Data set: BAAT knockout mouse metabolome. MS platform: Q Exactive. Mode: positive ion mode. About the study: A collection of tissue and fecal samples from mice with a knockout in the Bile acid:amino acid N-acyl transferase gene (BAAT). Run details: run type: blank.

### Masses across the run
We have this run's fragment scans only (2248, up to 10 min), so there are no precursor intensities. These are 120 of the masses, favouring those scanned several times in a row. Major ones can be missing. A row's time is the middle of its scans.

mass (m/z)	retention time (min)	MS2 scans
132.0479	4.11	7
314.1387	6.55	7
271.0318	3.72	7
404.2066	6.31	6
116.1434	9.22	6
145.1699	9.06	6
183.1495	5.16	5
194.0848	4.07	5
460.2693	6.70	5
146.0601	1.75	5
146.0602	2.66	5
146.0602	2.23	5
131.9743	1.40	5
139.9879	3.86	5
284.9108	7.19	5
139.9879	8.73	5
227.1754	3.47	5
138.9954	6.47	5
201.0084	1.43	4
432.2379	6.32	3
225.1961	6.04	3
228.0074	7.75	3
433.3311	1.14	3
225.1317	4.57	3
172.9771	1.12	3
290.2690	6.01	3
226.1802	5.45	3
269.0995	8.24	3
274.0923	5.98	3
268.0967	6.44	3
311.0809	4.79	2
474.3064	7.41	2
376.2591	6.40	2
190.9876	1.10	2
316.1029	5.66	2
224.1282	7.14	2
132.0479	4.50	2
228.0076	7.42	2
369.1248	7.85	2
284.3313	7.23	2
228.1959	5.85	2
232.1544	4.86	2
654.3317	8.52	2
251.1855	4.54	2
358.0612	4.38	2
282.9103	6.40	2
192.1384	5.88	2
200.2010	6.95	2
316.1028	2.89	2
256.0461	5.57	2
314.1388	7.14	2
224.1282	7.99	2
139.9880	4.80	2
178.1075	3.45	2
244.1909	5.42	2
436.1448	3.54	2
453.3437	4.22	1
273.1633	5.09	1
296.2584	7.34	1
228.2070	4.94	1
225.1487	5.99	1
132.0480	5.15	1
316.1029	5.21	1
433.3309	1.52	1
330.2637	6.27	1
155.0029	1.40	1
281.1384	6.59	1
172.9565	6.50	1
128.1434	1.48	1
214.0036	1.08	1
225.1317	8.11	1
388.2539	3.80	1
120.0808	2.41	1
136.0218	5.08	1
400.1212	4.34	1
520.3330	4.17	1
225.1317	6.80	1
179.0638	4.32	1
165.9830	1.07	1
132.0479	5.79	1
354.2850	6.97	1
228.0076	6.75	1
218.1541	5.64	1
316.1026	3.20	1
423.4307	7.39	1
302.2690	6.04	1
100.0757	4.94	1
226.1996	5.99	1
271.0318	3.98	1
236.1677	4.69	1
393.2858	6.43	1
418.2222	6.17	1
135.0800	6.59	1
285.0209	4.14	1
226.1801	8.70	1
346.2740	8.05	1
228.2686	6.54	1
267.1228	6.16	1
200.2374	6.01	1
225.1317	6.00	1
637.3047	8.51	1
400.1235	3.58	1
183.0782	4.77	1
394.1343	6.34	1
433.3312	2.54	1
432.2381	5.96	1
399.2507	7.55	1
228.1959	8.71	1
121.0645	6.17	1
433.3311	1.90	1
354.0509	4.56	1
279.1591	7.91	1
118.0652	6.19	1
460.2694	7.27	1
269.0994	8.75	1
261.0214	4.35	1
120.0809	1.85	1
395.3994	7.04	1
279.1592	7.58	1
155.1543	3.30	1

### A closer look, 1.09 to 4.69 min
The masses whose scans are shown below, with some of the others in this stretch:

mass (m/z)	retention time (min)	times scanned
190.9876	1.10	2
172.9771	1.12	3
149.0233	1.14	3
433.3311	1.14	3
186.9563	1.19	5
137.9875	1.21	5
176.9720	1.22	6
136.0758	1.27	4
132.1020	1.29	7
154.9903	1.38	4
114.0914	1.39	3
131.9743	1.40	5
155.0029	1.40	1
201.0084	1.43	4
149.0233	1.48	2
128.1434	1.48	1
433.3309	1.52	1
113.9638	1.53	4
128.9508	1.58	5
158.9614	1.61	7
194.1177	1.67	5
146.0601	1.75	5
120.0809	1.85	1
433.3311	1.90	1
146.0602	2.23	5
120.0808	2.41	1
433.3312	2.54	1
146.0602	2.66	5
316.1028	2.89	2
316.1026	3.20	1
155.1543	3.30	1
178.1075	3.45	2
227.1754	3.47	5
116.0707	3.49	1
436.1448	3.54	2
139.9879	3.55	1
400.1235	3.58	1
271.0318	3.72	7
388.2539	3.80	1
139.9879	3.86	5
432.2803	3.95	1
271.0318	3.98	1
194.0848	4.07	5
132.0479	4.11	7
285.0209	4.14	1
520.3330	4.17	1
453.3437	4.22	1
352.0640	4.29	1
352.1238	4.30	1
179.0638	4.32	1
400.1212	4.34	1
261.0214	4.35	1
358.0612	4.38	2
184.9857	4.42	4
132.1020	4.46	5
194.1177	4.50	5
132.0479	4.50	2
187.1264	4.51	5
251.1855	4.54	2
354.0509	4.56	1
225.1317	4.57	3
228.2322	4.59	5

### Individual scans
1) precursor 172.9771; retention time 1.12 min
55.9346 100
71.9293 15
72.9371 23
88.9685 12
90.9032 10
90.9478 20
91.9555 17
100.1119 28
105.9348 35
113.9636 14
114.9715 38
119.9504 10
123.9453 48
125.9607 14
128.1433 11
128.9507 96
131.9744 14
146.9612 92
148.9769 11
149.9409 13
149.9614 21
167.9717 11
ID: Likely inorganic or metal-containing ion. Confidence 0.80.

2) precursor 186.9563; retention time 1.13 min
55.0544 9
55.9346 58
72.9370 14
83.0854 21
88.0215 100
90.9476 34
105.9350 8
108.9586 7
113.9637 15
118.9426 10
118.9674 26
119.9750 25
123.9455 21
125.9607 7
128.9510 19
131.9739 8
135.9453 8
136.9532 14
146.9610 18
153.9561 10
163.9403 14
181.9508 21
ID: Likely inorganic or metal-containing ion. Confidence 0.80.

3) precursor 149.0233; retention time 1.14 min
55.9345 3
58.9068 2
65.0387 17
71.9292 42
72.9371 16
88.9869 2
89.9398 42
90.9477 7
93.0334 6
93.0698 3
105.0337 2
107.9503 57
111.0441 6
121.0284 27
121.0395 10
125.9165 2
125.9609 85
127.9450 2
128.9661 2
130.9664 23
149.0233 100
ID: Likely inorganic or metal-containing ion. Confidence 0.80.

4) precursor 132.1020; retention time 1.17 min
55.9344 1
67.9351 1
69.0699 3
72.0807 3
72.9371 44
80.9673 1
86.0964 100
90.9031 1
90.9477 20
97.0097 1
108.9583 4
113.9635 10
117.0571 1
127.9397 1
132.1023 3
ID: [M+H]+ of C6H13NO2; a weak lead is Isoleucine, CCC(C)C(N)C(=O)O or something close to it. Confidence 0.61. Class: Carboxylic acids and derivatives.
Fragment ions: 132.1023 C6H14NO2+ (precursor); 86.0964 C5H12N+ (loss of CH2O2)

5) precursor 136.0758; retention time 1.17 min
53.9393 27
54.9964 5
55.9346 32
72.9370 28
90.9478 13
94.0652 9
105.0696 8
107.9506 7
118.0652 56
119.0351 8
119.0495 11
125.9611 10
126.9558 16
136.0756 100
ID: The ion is C8H10NO+.

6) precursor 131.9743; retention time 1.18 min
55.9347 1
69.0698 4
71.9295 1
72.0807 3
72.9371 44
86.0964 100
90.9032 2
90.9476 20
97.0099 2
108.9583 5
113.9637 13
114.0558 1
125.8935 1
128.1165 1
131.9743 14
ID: Probably not a sample metabolite as such: iron adduct ion, FeC2H6NO2+. Confidence 0.97.

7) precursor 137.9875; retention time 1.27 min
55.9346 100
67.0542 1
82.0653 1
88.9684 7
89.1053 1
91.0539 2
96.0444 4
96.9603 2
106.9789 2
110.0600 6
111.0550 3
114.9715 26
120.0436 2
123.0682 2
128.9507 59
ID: Likely inorganic or metal-containing ion. Confidence 0.80.

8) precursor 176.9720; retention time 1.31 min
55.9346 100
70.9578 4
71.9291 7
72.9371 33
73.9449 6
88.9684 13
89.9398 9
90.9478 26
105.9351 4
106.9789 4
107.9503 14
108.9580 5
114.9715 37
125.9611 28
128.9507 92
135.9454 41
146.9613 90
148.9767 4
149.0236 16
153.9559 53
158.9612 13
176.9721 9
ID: Likely inorganic or metal-containing ion. Confidence 0.80.

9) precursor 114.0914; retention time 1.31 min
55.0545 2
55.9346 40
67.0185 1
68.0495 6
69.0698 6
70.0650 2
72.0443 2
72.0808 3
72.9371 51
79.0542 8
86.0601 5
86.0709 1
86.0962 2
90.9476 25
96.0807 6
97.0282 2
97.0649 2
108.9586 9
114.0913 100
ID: Ion C6H12NO+, likely [M+H]+ of C6H11NO; structure open. Some main peaks are unassigned, so the spectrum may be mixed.

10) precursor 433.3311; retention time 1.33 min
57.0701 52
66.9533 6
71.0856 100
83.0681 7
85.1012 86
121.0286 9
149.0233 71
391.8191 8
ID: Ion C27H45O4+, likely [M+H]+ of C27H44O4; structure open. Confidence 0.92. Class: Benzene and substituted derivatives.
Chance of each structure for C27H44O4 [M+H]+: CC(C)CCCCCCCOC(=O)c1ccccc1C(=O)OCCCCCCC(C)C (0.14); 2-O-decyl 1-O-nonyl benzene-1,2-dicarboxylate, CCCCCCCCCCOC(=O)c1ccccc1C(=O)OCCCCCCCCC (0.09); something else (0.77)
Fragment ions: 149.0233 C8H5O3+; 121.0286 C7H5O2+; 85.1012 C6H13+; 71.0856 C5H11+; 57.0701 C4H9+

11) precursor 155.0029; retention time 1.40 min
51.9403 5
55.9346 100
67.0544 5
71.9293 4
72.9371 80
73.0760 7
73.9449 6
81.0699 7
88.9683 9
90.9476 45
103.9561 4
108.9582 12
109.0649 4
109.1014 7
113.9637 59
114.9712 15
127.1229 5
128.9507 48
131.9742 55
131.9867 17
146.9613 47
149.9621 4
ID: Likely inorganic or metal-containing ion. Confidence 0.80.

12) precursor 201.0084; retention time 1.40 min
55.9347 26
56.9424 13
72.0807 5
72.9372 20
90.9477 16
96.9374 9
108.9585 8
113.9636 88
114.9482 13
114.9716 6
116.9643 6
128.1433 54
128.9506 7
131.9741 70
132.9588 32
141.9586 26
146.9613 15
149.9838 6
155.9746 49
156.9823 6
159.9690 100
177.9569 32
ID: Likely inorganic or metal-containing ion. Confidence 0.80.

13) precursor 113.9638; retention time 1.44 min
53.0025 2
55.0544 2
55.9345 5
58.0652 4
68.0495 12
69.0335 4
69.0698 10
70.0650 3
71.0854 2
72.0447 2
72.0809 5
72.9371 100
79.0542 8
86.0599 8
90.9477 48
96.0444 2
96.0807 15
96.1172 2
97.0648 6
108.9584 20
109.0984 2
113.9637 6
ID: Probably not a sample metabolite as such: iron adduct ion, FeC2H4NO+. Confidence 0.97.

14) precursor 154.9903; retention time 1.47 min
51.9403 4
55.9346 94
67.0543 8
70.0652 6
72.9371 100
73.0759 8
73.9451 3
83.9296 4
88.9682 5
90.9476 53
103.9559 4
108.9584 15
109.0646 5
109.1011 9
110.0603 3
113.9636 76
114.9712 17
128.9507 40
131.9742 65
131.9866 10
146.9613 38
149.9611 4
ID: Likely inorganic or metal-containing ion. Confidence 0.80.

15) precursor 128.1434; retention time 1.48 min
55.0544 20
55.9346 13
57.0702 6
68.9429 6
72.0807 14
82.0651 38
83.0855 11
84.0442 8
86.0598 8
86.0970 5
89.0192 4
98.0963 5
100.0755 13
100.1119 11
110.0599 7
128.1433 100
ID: Tentative composition C8H18N+.

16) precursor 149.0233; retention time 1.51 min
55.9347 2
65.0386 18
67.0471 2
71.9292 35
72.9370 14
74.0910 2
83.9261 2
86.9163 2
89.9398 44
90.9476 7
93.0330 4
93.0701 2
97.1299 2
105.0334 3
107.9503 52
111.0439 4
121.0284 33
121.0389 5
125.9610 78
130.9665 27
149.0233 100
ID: Likely inorganic or metal-containing ion. Confidence 0.80.

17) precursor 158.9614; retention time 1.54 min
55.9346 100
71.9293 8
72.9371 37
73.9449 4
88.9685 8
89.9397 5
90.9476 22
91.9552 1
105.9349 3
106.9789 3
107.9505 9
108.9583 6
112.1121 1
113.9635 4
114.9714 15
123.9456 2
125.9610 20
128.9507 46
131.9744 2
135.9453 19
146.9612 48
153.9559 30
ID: Likely salt cluster ion. Confidence 0.80.

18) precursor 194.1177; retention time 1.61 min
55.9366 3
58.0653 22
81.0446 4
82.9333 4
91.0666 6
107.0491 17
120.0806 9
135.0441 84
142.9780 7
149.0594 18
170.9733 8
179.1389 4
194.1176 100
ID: Tentatively (4-carboxyphenyl)methyl-trimethylazanium, C[N+](C)(C)Cc1ccc(C(=O)O)cc1 (C11H16NO2, [M]+). Confidence 0.54.
Chance of each structure for C11H16NO2 [M]+: (4-carboxyphenyl)methyl-trimethylazanium, C[N+](C)(C)Cc1ccc(C(=O)O)cc1 (0.54); (3-carboxyphenyl)methyl-trimethylazanium, C[N+](C)(C)Cc1cccc(C(=O)O)c1 (0.06); something else (0.40)
Fragment ions: 194.1176 C11H16NO2+ (precursor); 149.0594 C9H9O2+ (loss of C2H7N); 135.0441 C8H7O2+ (loss of C3H9N); 120.0806 C8H10N+ (loss of C3H6O2); 107.0491 C7H7O+ (loss of C4H9NO); 58.0653 C3H8N+

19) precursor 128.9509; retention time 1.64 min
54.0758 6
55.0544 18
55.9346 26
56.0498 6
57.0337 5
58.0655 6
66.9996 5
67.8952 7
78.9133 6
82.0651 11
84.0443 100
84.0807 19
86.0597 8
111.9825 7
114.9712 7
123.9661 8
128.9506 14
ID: Unknown.

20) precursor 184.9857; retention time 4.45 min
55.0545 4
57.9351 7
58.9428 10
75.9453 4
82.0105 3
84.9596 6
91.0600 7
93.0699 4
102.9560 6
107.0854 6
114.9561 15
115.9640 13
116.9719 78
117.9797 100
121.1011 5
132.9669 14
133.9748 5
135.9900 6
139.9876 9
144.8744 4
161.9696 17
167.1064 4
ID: Likely inorganic or metal-containing ion. Confidence 0.80.

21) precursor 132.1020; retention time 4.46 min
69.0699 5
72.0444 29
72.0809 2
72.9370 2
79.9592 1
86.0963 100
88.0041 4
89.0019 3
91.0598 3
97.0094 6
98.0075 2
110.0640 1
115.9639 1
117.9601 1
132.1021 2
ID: [M+H]+ of C6H13NO2; a weak lead is Leucine, CC(C)CC(N)C(=O)O or something close to it. Confidence 0.68. Class: Carboxylic acids and derivatives.
Fragment ions: 132.1021 C6H14NO2+ (precursor); 86.0963 C5H12N+ (loss of CH2O2); 72.0444 C3H6NO+ (loss of C3H8O); 69.0699 C5H9+ (loss of CH5NO2)

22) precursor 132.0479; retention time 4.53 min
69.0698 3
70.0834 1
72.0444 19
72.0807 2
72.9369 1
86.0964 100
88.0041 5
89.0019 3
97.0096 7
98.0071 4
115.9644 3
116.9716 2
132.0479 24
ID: Small ions: 72.0444 C3H6NO+.

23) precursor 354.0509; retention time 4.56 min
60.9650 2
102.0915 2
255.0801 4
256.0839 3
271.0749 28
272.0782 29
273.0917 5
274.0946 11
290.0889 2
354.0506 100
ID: Losses from the precursor: SO3 to 274.0946. Small ions: 102.0915 C5H12NO+.

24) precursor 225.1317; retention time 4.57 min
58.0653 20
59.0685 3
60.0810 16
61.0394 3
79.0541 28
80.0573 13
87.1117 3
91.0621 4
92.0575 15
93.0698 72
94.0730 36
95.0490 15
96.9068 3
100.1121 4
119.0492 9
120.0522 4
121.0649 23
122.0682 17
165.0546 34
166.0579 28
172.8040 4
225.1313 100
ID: Losses from the precursor: C3H9N to 166.0579. Small ions: 121.0649 C8H9O+, 100.1121 C6H14N+, 95.0490 C6H7O+, 93.0698 C7H9+, 79.0541 C6H7+, 60.0810 C3H10N+, 58.0653 C3H8N+.

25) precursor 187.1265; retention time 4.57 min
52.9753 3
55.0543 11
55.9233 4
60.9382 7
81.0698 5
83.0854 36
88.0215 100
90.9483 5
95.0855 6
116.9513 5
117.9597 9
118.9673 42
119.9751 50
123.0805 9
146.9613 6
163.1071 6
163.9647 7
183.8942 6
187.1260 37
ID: Likely 3-cyclohexyl-1,1-dimethylthiourea, CN(C)C(=S)NC1CCCCC1 (C9H18N2S, [M+H]+). Confidence 0.72.
Chance of each structure for C9H18N2S [M+H]+: 3-cyclohexyl-1,1-dimethylthiourea, CN(C)C(=S)NC1CCCCC1 (0.72); something else (0.28)
Fragment ions: 187.1260 C9H19N2S+ (precursor); 95.0855 C7H11+ (loss of C2H8N2S); 88.0215 C3H6NS+ (loss of C6H13N); 83.0854 C6H11+ (piece *C1CCCCC1); 81.0698 C6H9+; 55.0543 C4H7+

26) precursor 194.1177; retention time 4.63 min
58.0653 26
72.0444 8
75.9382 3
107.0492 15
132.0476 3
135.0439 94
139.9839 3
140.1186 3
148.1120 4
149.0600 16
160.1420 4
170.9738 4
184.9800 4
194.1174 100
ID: Tentatively (4-carboxyphenyl)methyl-trimethylazanium, C[N+](C)(C)Cc1ccc(C(=O)O)cc1 (C11H16NO2, [M]+). Confidence 0.55.
Chance of each structure for C11H16NO2 [M]+: (4-carboxyphenyl)methyl-trimethylazanium, C[N+](C)(C)Cc1ccc(C(=O)O)cc1 (0.55); (3-carboxyphenyl)methyl-trimethylazanium, C[N+](C)(C)Cc1cccc(C(=O)O)c1 (0.06); something else (0.39)
Fragment ions: 194.1174 C11H16NO2+ (precursor); 149.0600 C9H9O2+ (loss of C2H7N); 148.1120 C10H14N+ (loss of CH2O2); 135.0439 C8H7O2+ (loss of C3H9N); 107.0492 C7H7O+ (loss of C4H9NO); 72.0444 C3H6NO+; 58.0653 C3H8N+

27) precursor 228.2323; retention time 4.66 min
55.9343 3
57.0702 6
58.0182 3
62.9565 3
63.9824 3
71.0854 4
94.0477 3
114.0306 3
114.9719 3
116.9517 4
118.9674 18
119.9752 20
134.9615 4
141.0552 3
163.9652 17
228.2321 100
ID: Likely inorganic or metal-containing ion. Confidence 0.80.

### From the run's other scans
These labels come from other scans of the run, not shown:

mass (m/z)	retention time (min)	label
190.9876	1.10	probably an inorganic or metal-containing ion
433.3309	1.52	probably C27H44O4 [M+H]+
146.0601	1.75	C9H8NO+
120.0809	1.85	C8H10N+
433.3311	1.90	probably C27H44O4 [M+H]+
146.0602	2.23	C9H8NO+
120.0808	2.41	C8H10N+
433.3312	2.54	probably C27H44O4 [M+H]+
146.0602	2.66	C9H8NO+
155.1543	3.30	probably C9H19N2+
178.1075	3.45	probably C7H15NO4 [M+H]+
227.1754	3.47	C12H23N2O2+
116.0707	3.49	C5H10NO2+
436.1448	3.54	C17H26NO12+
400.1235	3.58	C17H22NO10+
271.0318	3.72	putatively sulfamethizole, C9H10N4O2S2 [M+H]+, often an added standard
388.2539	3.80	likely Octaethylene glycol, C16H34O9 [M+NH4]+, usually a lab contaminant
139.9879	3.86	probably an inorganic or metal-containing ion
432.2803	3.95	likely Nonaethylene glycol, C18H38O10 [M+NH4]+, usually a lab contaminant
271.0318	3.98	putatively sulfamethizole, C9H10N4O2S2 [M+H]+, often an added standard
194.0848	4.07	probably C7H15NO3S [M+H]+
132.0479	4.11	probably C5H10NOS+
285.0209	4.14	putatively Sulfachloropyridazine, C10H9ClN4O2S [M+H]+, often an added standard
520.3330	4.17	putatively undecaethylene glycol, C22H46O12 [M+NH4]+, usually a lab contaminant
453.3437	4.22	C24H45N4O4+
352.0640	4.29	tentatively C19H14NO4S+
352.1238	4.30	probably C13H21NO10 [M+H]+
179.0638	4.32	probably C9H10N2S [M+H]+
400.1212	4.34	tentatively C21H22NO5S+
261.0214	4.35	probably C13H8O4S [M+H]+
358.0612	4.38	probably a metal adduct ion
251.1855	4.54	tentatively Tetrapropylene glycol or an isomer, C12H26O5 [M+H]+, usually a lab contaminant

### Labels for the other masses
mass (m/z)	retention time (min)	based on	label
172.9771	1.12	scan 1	probably an inorganic or metal-containing ion
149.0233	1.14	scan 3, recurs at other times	probably an inorganic or metal-containing ion (perhaps background, or a peak's tail)
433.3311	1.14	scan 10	probably C27H44O4 [M+H]+
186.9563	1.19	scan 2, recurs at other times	probably an inorganic or metal-containing ion (perhaps background, or a peak's tail)
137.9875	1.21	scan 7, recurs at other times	probably an inorganic or metal-containing ion (perhaps background, or a peak's tail)
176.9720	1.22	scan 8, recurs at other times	probably an inorganic or metal-containing ion (perhaps background, or a peak's tail)
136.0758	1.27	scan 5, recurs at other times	probably C8H10NO+ (perhaps background, or a peak's tail)
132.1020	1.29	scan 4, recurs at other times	tentatively Isoleucine or an isomer, C6H13NO2 [M+H]+ (perhaps background, or a peak's tail)
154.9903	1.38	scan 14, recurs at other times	probably an inorganic or metal-containing ion (perhaps background, or a peak's tail)
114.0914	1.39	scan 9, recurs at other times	probably C6H11NO [M+H]+ (the spectrum may be mixed) (perhaps background, or a peak's tail)
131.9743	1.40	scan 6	probably an iron adduct ion
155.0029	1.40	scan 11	probably an inorganic or metal-containing ion
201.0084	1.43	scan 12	probably an inorganic or metal-containing ion
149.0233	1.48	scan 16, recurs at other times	probably an inorganic or metal-containing ion (perhaps background, or a peak's tail)
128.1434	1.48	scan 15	tentatively C8H18N+
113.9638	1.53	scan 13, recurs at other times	probably an iron adduct ion (perhaps background, or a peak's tail)
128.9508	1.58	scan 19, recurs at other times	unassigned (perhaps background, or a peak's tail)
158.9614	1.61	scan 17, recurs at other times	probably a salt cluster ion (perhaps background, or a peak's tail)
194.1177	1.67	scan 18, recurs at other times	tentatively (4-carboxyphenyl)methyl-trimethylazanium, C11H16NO2 [M]+, usually a lab contaminant (perhaps background, or a peak's tail)
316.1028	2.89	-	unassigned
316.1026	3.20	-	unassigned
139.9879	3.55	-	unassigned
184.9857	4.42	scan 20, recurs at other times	probably an inorganic or metal-containing ion (perhaps background, or a peak's tail)
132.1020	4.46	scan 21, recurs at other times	tentatively Leucine or an isomer, C6H13NO2 [M+H]+ (perhaps background, or a peak's tail)
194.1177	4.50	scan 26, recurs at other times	tentatively (4-carboxyphenyl)methyl-trimethylazanium, C11H16NO2 [M]+, usually a lab contaminant (perhaps background, or a peak's tail)
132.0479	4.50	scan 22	unassigned
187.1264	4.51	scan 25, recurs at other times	likely 3-cyclohexyl-1,1-dimethylthiourea, C9H18N2S [M+H]+ (perhaps background, or a peak's tail)
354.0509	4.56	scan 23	unassigned
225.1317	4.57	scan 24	unassigned
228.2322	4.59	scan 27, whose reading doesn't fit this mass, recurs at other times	unassigned (perhaps background, or a peak's tail)